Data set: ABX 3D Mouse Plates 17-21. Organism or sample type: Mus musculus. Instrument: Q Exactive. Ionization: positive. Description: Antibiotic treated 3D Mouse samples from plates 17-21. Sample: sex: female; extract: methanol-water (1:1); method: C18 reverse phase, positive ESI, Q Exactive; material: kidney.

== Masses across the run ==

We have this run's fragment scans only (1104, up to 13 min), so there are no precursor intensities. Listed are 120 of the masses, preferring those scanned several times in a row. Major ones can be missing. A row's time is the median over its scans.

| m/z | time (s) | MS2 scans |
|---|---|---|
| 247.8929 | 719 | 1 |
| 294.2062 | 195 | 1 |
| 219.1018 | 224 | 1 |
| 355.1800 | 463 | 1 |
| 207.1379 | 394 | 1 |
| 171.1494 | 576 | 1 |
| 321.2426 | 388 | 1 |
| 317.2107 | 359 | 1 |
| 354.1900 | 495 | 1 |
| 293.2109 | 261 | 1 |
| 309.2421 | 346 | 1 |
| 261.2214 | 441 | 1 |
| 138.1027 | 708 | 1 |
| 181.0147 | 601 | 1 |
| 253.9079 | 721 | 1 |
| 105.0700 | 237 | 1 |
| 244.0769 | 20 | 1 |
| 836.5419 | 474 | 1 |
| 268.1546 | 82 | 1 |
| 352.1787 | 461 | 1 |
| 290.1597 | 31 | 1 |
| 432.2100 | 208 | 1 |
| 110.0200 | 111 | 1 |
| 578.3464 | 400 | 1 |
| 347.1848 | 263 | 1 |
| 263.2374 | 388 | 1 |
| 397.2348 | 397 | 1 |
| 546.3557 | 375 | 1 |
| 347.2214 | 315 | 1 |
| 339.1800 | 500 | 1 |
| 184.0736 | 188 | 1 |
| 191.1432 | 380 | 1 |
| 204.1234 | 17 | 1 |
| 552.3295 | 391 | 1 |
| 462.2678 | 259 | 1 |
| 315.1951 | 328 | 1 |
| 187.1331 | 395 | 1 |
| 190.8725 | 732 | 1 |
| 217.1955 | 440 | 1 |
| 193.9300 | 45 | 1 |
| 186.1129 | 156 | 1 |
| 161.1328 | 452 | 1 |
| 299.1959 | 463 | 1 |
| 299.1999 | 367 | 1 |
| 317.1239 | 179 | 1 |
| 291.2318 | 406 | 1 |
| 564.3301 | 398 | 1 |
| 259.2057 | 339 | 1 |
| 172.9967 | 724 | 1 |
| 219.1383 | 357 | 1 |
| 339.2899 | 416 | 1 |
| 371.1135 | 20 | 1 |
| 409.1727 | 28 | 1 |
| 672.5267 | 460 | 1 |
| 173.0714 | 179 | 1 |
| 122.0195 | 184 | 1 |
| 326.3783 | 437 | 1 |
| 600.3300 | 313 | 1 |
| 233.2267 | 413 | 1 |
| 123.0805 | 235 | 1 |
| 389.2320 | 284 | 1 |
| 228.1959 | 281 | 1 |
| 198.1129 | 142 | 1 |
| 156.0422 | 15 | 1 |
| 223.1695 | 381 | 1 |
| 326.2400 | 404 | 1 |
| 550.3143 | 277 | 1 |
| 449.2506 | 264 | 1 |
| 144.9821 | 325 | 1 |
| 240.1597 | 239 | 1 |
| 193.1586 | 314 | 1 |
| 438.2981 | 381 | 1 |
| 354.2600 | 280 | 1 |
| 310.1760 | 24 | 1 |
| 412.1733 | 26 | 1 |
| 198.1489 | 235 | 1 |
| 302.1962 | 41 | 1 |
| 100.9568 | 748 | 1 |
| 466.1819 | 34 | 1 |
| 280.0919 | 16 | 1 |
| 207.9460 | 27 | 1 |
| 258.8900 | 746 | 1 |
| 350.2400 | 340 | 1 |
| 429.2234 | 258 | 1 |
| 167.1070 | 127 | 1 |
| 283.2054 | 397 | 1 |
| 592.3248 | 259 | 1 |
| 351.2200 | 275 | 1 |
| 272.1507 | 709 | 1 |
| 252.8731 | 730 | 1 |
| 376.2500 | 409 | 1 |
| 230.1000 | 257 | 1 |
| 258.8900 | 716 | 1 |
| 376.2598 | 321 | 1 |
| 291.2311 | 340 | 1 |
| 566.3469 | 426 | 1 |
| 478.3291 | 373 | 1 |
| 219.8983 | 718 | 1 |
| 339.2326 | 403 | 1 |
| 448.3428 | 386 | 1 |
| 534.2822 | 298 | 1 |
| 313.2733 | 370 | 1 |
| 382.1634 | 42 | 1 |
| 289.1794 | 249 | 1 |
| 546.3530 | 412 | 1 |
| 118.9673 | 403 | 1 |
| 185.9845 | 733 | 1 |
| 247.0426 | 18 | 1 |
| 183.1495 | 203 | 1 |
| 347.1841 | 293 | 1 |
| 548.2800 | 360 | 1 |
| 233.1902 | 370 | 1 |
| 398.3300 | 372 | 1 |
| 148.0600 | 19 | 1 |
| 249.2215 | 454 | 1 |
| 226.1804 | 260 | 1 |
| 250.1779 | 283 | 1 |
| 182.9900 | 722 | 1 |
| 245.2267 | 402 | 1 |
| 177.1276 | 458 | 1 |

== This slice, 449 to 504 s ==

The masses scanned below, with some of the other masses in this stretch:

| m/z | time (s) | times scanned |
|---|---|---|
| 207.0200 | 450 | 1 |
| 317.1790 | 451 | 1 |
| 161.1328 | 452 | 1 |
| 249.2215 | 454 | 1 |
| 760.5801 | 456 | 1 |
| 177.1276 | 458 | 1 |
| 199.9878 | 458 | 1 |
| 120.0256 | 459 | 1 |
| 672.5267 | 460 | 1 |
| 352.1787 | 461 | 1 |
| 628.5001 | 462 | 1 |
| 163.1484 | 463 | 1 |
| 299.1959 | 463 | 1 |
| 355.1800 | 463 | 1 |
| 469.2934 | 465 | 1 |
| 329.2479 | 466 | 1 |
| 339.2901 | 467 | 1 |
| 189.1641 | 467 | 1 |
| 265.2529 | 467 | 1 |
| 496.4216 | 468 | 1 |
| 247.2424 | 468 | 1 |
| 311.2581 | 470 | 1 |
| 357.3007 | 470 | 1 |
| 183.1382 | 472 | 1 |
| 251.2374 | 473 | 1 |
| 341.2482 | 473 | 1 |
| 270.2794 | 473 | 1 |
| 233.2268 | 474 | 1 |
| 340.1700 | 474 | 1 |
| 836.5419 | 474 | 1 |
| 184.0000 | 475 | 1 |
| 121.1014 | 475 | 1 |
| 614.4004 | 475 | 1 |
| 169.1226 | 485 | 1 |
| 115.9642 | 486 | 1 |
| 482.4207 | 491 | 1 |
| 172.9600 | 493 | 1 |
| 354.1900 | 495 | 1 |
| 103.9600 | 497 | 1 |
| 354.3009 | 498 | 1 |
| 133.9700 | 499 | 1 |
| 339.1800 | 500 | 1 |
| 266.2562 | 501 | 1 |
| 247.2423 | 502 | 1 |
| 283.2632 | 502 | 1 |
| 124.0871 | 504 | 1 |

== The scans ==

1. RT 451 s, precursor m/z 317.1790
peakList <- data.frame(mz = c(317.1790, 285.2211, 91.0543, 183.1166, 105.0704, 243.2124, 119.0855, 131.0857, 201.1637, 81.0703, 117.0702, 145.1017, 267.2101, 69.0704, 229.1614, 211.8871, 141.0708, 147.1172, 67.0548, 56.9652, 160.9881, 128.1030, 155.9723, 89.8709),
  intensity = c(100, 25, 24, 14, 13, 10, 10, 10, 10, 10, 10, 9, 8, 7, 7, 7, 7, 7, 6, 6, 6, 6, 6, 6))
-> Small ions: 147.1172 C11H15+, 145.1017 C11H13+, 131.0857 C10H11+, 119.0855 C9H11+, 117.0702 C9H9+, 105.0704 C8H9+, 91.0543 C7H7+, 81.0703 C6H9+, 69.0704 C5H9+, 67.0548 C5H7+. Possible markers: 91.0543 (benzyl or tropylium). No formula scored well. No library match.

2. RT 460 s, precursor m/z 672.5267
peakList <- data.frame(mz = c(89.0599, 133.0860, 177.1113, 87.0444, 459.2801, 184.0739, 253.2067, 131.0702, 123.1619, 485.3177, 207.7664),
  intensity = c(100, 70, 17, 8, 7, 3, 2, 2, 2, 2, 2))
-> Ion C34H74NO11+, likely [M+NH4]+ of C34H70O11; structure open. Estimated probability 0.92. Likely class: Organooxygen compounds.
Candidates for C34H70O11 [M+NH4]+, with the chance of each: CCCCCCCCCCCCCCOCCOCCOCCOCCOCCOCCOCCOCCOCCOCCO, p=28%; CCCCCCCCCCCCC(C)OCCOCCOCCOCCOCCOCCOCCOCCOCCOCCO (in silico), p=5%; not listed, p=67%
Peak formulas, by exact mass: 87.0444: C4H7O2+; 89.0599: C4H9O2+; 133.0860: C6H13O3+; 459.2801: C20H43O11+

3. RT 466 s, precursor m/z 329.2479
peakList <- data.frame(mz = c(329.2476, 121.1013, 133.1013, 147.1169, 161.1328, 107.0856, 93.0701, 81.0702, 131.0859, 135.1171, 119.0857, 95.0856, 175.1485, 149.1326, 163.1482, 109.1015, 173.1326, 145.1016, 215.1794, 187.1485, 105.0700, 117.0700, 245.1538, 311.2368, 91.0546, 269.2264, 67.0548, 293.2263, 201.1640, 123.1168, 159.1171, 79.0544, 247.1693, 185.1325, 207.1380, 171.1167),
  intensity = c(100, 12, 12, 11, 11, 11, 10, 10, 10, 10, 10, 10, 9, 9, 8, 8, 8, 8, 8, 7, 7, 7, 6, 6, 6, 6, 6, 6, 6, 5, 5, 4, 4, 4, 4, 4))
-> Composition C22H33O2+; not identified further. Estimated probability 1.00.
Peak formulas, by exact mass: 67.0548: C5H7+; 79.0544: C6H7+; 81.0702: C6H9+; 91.0546: C7H7+; 93.0701: C7H9+; 95.0856: C7H11+; 105.0700: C8H9+; 107.0856: C8H11+; 109.1015: C8H13+; 117.0700: C9H9+; 119.0857: C9H11+; 121.1013: C9H13+; 123.1168: C9H15+; 131.0859: C10H11+; 133.1013: C10H13+; 135.1171: C10H15+; 145.1016: C11H13+; 147.1169: C11H15+; 149.1326: C11H17+; 159.1171: C12H15+; 161.1328: C12H17+; 163.1482: C12H19+; 171.1167: C13H15+; 173.1326: C13H17+; 175.1485: C13H19+; 185.1325: C14H17+; 187.1485: C14H19+; 201.1640: C15H21+; 207.1380: C13H19O2+; 215.1794: C16H23+; 245.1538: C16H21O2+ loss of C6H12; 247.1693: C16H23O2+ loss of C6H10; 269.2264: C20H29+ loss of C2H4O2; 293.2263: C22H29+ loss of 2 H2O; 311.2368: C22H31O+ loss of H2O; 329.2476: precursor

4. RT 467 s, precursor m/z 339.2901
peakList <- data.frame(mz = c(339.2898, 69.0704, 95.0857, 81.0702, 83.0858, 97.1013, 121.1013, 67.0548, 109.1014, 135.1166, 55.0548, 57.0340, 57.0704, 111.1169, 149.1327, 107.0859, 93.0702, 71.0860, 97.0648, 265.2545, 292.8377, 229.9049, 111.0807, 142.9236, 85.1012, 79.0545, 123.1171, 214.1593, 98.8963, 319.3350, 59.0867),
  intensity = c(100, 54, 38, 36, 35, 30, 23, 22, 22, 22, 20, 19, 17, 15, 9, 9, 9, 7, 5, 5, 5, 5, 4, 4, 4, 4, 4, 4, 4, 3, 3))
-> Composition C21H39O3+; not identified further. Estimated probability 1.00. Likely class: Glycerolipids.
Peak formulas, by exact mass: 55.0548: C4H7+; 57.0340: C3H5O+; 57.0704: C4H9+; 67.0548: C5H7+; 69.0704: C5H9+; 71.0860: C5H11+; 79.0545: C6H7+; 81.0702: C6H9+; 83.0858: C6H11+; 85.1012: C6H13+; 93.0702: C7H9+; 95.0857: C7H11+; 97.0648: C6H9O+; 97.1013: C7H13+; 107.0859: C8H11+; 109.1014: C8H13+; 111.0807: C7H11O+; 111.1169: C8H15+; 121.1013: C9H13+; 123.1171: C9H15+; 135.1166: C10H15+; 149.1327: C11H17+; 339.2898: precursor

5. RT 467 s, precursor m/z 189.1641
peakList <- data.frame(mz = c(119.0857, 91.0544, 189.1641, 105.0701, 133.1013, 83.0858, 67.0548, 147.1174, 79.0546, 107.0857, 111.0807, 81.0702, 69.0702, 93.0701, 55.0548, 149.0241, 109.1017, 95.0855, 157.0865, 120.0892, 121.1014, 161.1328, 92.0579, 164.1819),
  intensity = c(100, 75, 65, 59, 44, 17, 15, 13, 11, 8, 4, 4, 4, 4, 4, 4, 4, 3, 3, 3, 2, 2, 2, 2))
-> Composition C14H21+; not identified further. Estimated probability 1.00.
Candidates for C14H22O [M+H-H2O]+, with the chance of each: C=CC=CC=CC=CC(O)CCCCC (in silico), p=5%; not listed, p=95%
Peak formulas, by exact mass: 67.0548: C5H7+; 69.0702: C5H9+; 79.0546: C6H7+; 81.0702: C6H9+; 83.0858: C6H11+; 91.0544: C7H7+ loss of C7H14; 93.0701: C7H9+ loss of C7H12; 105.0701: C8H9+ loss of C6H12; 107.0857: C8H11+ loss of C6H10; 119.0857: C9H11+ loss of C5H10; 133.1013: C10H13+ loss of C4H8; 147.1174: C11H15+ loss of C3H6; 189.1641: precursor

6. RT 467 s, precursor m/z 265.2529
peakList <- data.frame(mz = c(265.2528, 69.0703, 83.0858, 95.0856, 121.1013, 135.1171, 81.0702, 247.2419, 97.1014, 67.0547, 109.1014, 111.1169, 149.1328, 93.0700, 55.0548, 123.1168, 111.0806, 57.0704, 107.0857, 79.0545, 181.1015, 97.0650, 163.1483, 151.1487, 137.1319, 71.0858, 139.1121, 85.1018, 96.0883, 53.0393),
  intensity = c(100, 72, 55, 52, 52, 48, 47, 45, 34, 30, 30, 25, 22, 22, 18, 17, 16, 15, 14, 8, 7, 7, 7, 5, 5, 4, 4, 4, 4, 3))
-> Composition C18H33O+; not identified further. Estimated probability 1.00. Likely class: Fatty Acyls.
Peak formulas, by exact mass: 55.0548: C4H7+; 57.0704: C4H9+; 67.0547: C5H7+; 69.0703: C5H9+; 71.0858: C5H11+; 79.0545: C6H7+; 81.0702: C6H9+; 83.0858: C6H11+; 85.1018: C6H13+; 93.0700: C7H9+; 95.0856: C7H11+; 97.0650: C6H9O+; 97.1014: C7H13+; 107.0857: C8H11+; 109.1014: C8H13+; 111.0806: C7H11O+; 111.1169: C8H15+; 121.1013: C9H13+; 123.1168: C9H15+; 135.1171: C10H15+; 137.1319: C10H17+; 139.1121: C9H15O+; 149.1328: C11H17+; 151.1487: C11H19+; 163.1483: C12H19+; 247.2419: C18H31+ loss of H2O; 265.2528: precursor

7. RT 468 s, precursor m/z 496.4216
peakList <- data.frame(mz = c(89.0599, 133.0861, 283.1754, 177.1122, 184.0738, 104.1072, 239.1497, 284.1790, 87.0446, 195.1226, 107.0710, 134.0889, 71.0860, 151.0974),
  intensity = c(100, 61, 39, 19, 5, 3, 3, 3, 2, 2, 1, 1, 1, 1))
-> Ion C26H58NO7+, likely [M+NH4]+ of C26H54O7; structure open. Estimated probability 0.92. Likely class: Organooxygen compounds.
Peak formulas, by exact mass: 283.1754: C12H27O7+

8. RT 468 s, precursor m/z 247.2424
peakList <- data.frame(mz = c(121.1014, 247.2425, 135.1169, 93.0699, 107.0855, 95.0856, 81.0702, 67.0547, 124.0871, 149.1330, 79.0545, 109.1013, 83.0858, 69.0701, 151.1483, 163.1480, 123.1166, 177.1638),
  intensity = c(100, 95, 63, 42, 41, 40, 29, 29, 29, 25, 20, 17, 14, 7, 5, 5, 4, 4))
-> Composition C18H31+; not identified further. Estimated probability 1.00.
Peak formulas, by exact mass: 67.0547: C5H7+; 69.0701: C5H9+; 79.0545: C6H7+; 81.0702: C6H9+; 83.0858: C6H11+; 93.0699: C7H9+; 95.0856: C7H11+; 107.0855: C8H11+; 109.1013: C8H13+; 121.1014: C9H13+; 135.1169: C10H15+; 149.1330: C11H17+ loss of C7H14; 151.1483: C11H19+ loss of C7H12; 163.1480: C12H19+ loss of C6H12; 247.2425: precursor

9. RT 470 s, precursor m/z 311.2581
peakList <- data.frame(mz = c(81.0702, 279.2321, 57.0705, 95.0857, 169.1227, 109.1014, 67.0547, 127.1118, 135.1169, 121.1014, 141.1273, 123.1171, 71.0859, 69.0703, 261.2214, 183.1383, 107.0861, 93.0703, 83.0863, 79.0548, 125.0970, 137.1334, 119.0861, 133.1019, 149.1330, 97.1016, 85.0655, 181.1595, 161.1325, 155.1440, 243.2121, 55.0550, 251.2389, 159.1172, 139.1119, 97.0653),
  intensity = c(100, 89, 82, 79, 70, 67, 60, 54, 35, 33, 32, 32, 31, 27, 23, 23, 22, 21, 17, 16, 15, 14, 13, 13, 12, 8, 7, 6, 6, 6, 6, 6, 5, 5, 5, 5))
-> Composition C19H35O3+; not identified further. Estimated probability 1.00. Likely class: Fatty Acyls.
Peak formulas, by exact mass: 55.0550: C4H7+; 57.0705: C4H9+; 67.0547: C5H7+; 69.0703: C5H9+; 71.0859: C5H11+; 79.0548: C6H7+; 81.0702: C6H9+; 83.0863: C6H11+; 85.0655: C5H9O+; 93.0703: C7H9+; 95.0857: C7H11+; 97.0653: C6H9O+; 97.1016: C7H13+; 107.0861: C8H11+; 109.1014: C8H13+; 119.0861: C9H11+; 121.1014: C9H13+; 123.1171: C9H15+; 125.0970: C8H13O+; 127.1118: C8H15O+; 133.1019: C10H13+; 135.1169: C10H15+; 137.1334: C10H17+; 139.1119: C9H15O+; 141.1273: C9H17O+; 149.1330: C11H17+; 155.1440: C10H19O+; 159.1172: C12H15+; 161.1325: C12H17+; 169.1227: C10H17O2+; 181.1595: C12H21O+; 183.1383: C11H19O2+; 261.2214: C18H29O+; 279.2321: C18H31O2+ loss of CH4O

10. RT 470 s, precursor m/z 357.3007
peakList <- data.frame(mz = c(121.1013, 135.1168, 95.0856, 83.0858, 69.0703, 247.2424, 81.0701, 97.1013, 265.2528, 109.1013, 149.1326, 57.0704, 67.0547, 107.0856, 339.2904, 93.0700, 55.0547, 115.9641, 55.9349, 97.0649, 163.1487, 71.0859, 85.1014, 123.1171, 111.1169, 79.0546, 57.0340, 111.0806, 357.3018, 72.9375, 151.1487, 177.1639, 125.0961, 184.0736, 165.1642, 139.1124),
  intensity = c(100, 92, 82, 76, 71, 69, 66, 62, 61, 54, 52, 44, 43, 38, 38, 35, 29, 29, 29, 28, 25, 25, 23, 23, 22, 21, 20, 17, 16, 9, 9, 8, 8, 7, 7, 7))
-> A weak lead: MG 18:1, C21H40O4, [M+H]+. Estimated probability 0.51.
Peak formulas, by exact mass: 55.0547: C4H7+; 57.0340: C3H5O+; 57.0704: C4H9+; 67.0547: C5H7+; 69.0703: C5H9+; 71.0859: C5H11+; 79.0546: C6H7+; 81.0701: C6H9+; 83.0858: C6H11+; 85.1014: C6H13+; 93.0700: C7H9+; 95.0856: C7H11+; 97.0649: C6H9O+; 97.1013: C7H13+; 107.0856: C8H11+; 109.1013: C8H13+; 111.0806: C7H11O+; 111.1169: C8H15+; 121.1013: C9H13+; 123.1171: C9H15+; 125.0961: C8H13O+; 135.1168: C10H15+; 139.1124: C9H15O+; 149.1326: C11H17+; 151.1487: C11H19+; 163.1487: C12H19+; 165.1642: C12H21+; 177.1639: C13H21+; 247.2424: C18H31+; 265.2528: C18H33O+ loss of C3H8O3; 339.2904: C21H39O3+ loss of H2O; 357.3018: precursor

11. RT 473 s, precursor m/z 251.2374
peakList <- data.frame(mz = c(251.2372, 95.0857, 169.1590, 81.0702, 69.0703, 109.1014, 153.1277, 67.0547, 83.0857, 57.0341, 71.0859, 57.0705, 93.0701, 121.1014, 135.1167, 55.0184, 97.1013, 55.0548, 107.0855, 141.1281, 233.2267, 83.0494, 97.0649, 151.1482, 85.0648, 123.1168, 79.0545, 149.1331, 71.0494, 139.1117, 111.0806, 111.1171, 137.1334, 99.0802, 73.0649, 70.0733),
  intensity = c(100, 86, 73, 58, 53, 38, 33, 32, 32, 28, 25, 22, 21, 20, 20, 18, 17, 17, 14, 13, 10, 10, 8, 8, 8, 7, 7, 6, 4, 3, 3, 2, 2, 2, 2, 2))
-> Ion C17H31O+, likely [M+H]+ of C17H30O; structure open. Estimated probability 0.85. Likely class: Organooxygen compounds.
Candidates for C17H30O [M+H]+, with the chance of each: CCCCCCCCC(=O)C=CC1CCCCC1 (in silico), p=11%; not listed, p=89%
Peak formulas, by exact mass: 55.0184: C3H3O+; 55.0548: C4H7+; 57.0341: C3H5O+; 57.0705: C4H9+; 67.0547: C5H7+; 69.0703: C5H9+; 71.0494: C4H7O+; 71.0859: C5H11+; 79.0545: C6H7+; 81.0702: C6H9+; 83.0494: C5H7O+; 83.0857: C6H11+; 85.0648: C5H9O+; 93.0701: C7H9+; 95.0857: C7H11+; 97.0649: C6H9O+; 97.1013: C7H13+; 107.0855: C8H11+; 109.1014: C8H13+; 121.1014: C9H13+; 123.1168: C9H15+; 135.1167: C10H15+; 141.1281: C9H17O+; 149.1331: C11H17+; 151.1482: C11H19+; 153.1277: C10H17O+ loss of C7H14; 169.1590: C11H21O+ loss of C6H10; 233.2267: C17H29+ loss of H2O; 251.2372: precursor

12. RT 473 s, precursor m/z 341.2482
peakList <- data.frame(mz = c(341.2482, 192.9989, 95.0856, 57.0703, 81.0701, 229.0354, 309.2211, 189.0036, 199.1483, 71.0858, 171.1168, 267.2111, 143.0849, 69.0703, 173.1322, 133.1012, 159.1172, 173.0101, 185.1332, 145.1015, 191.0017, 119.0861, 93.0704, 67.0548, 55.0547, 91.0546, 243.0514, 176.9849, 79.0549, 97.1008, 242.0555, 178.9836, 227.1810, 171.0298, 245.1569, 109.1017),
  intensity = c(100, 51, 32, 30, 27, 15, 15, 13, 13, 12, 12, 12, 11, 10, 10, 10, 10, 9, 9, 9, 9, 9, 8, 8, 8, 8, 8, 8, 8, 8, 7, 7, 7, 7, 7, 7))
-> Tentative composition C23H33O2+. Estimated probability 0.52.
Peak formulas, by exact mass: 55.0547: C4H7+; 57.0703: C4H9+; 67.0548: C5H7+; 69.0703: C5H9+; 71.0858: C5H11+; 79.0549: C6H7+; 81.0701: C6H9+; 91.0546: C7H7+; 93.0704: C7H9+; 95.0856: C7H11+; 97.1008: C7H13+; 109.1017: C8H13+; 119.0861: C9H11+; 133.1012: C10H13+; 143.0849: C11H11+; 145.1015: C11H13+; 159.1172: C12H15+; 171.1168: C13H15+; 173.1322: C13H17+; 185.1332: C14H17+; 199.1483: C15H19+; 267.2111: C20H27+ loss of C3H6O2; 309.2211: C22H29O+ loss of CH4O; 341.2482: precursor

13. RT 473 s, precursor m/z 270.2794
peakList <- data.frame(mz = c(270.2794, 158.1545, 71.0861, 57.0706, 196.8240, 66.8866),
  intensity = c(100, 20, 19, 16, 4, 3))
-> Ion C17H36NO+, likely [M+H]+ of C17H35NO; structure open. Estimated probability 0.97.
Candidates for C17H35NO [M+H]+, with the chance of each: N,N-bis(2-ethylhexyl)formamide, CCCCC(CC)CN(C=O)CC(CC)CCCC, p=28%; N,N-dioctylformamide, CCCCCCCCN(C=O)CCCCCCCC, p=6%; N-octylnonanamide, CCCCCCCCNC(=O)CCCCCCCC, p=4%; not listed, p=62%
Peak formulas, by exact mass: 57.0706: C4H9+; 71.0861: C5H11+; 158.1545: C9H20NO+; 270.2794: precursor

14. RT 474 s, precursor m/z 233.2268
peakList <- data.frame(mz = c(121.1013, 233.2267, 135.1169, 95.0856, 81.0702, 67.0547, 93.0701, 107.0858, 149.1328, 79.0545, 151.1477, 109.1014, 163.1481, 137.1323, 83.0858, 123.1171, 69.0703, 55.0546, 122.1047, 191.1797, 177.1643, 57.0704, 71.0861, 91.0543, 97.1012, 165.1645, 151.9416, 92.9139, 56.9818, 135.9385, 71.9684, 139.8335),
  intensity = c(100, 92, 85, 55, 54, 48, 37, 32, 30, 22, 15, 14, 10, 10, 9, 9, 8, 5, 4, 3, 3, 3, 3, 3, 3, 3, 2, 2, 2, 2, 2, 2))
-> Comes out with scan 11, and together they fit one molecule, C17H30O, as [M+H]+ there and [M+H-H2O]+ here. The ion is then C17H29+.
Peak formulas, by exact mass: 55.0546: C4H7+; 67.0547: C5H7+; 69.0703: C5H9+; 79.0545: C6H7+; 81.0702: C6H9+; 83.0858: C6H11+; 93.0701: C7H9+; 95.0856: C7H11+; 107.0858: C8H11+; 109.1014: C8H13+; 121.1013: C9H13+; 123.1171: C9H15+; 135.1169: C10H15+ loss of C7H14; 137.1323: C10H17+ loss of C7H12; 149.1328: C11H17+ loss of C6H12; 151.1477: C11H19+ loss of C6H10; 163.1481: C12H19+ loss of C5H10; 233.2267: precursor

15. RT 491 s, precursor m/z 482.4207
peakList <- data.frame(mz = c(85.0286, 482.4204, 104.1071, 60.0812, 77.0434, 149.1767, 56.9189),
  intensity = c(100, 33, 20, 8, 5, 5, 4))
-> Composition C29H56NO4+; not identified further. Estimated probability 1.00. Likely class: Fatty Acyls.
Peak formulas, by exact mass: 60.0812: C3H10N+; 85.0286: C4H5O2+; 104.1071: C5H14NO+; 482.4204: precursor

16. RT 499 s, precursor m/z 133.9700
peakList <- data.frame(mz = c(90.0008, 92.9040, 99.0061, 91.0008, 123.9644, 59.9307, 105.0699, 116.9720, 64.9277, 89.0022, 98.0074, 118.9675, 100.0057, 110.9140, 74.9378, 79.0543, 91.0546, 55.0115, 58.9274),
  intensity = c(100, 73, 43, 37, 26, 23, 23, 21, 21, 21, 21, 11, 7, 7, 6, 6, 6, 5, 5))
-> No formula scored well. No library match.

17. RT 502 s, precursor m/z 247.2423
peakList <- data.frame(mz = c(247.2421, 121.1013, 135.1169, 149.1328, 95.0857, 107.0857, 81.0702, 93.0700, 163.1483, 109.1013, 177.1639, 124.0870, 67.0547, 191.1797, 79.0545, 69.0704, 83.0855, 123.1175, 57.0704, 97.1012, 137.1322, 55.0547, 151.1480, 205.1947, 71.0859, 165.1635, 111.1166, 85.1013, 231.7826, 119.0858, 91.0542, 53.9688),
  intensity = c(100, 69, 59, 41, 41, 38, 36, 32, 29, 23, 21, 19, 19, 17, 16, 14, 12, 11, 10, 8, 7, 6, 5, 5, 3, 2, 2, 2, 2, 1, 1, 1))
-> Composition C18H31+; not identified further. Estimated probability 1.00.
Peak formulas, by exact mass: 55.0547: C4H7+; 57.0704: C4H9+; 67.0547: C5H7+; 69.0704: C5H9+; 71.0859: C5H11+; 79.0545: C6H7+; 81.0702: C6H9+; 83.0855: C6H11+; 93.0700: C7H9+; 95.0857: C7H11+; 97.1012: C7H13+; 107.0857: C8H11+; 109.1013: C8H13+; 121.1013: C9H13+; 123.1175: C9H15+; 135.1169: C10H15+; 137.1322: C10H17+; 149.1328: C11H17+ loss of C7H14; 151.1480: C11H19+ loss of C7H12; 163.1483: C12H19+ loss of C6H12; 177.1639: C13H21+ loss of C5H10; 191.1797: C14H23+ loss of C4H8; 205.1947: C15H25+ loss of C3H6; 247.2421: precursor

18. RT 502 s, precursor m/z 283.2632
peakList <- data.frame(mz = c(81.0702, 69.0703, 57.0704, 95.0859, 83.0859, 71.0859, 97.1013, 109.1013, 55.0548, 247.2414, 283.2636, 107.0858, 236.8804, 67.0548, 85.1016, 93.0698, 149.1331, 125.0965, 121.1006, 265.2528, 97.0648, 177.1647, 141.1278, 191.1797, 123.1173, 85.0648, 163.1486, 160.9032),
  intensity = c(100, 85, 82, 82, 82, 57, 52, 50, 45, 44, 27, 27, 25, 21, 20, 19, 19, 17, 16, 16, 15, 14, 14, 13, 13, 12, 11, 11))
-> Ion C18H35O2+, likely [M+H]+ of C18H34O2; structure open. Estimated probability 0.80.
Peak formulas, by exact mass: 55.0548: C4H7+; 57.0704: C4H9+; 67.0548: C5H7+; 69.0703: C5H9+; 71.0859: C5H11+; 81.0702: C6H9+; 83.0859: C6H11+; 85.0648: C5H9O+; 85.1016: C6H13+; 93.0698: C7H9+; 95.0859: C7H11+; 97.0648: C6H9O+; 97.1013: C7H13+; 107.0858: C8H11+; 109.1013: C8H13+; 121.1006: C9H13+; 123.1173: C9H15+; 125.0965: C8H13O+; 141.1278: C9H17O+; 149.1331: C11H17+; 247.2414: C18H31+ loss of 2 H2O; 265.2528: C18H33O+ loss of H2O; 283.2636: precursor

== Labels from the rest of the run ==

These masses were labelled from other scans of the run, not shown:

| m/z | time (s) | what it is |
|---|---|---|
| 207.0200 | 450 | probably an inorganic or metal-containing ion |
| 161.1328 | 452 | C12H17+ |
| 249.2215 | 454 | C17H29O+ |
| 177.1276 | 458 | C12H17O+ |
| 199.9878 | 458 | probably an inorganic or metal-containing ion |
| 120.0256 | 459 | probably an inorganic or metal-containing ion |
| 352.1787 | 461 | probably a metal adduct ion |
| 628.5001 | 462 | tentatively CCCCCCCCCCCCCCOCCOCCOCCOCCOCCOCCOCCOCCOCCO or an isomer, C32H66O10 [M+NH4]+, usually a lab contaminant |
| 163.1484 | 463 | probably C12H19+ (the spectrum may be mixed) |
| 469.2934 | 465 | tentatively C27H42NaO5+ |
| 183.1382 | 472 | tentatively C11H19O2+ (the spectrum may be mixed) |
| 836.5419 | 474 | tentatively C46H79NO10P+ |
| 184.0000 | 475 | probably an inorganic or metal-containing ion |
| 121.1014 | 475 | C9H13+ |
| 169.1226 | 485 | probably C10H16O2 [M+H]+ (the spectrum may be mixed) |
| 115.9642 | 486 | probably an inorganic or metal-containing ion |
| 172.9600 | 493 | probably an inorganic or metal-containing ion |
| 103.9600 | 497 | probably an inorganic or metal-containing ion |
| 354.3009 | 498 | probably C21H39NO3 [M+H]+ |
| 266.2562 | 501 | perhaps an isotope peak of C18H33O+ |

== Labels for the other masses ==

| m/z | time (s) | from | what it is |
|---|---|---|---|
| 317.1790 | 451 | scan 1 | not assigned |
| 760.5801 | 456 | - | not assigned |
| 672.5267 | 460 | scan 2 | probably C34H70O11 [M+NH4]+, in a PEG-type series, so probably a contaminant |
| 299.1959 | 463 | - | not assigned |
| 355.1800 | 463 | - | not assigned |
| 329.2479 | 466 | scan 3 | C22H33O2+ |
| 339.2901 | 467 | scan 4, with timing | probably [M+H-H2O]+ of the molecule that gives 357.3007 (tentatively MG 18:1) |
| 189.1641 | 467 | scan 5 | C14H21+ |
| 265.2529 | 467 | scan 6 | C18H33O+ |
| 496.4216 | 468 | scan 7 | probably C26H54O7 [M+NH4]+, in a PEG-type series, so probably a contaminant |
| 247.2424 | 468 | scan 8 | C18H31+ |
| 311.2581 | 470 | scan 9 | C19H35O3+ |
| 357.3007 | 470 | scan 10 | tentatively MG 18:1, C21H40O4 [M+H]+ |
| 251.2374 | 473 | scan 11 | probably C17H30O [M+H]+ |
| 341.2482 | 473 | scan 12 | tentatively C23H33O2+ |
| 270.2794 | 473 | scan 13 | probably C17H35NO [M+H]+ |
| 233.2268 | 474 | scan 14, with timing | probably [M+H-H2O]+ of the molecule that gives 251.2374 (C17H30O) |
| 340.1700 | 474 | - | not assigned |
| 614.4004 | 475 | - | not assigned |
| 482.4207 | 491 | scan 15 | C29H56NO4+ |
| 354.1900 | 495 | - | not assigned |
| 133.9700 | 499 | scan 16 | not assigned |
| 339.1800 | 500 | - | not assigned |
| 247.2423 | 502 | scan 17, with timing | probably [M+H-2H2O]+ of the molecule that gives 283.2632 (C18H34O2) |
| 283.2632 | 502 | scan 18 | probably C18H34O2 [M+H]+ |
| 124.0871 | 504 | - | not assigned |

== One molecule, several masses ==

- At 470 s, 2 masses probably come from one molecule, tentatively MG 18:1 (C21H40O4): 357.3007 [M+H]+ and 339.2901 [M+H-H2O]+.
- At 473 s, 2 masses probably come from one molecule, C17H30O: 251.2374 [M+H]+ and 233.2268 [M+H-H2O]+.
- At 502 s, 2 masses probably come from one molecule, C18H34O2: 283.2632 [M+H]+ and 247.2423 [M+H-2H2O]+.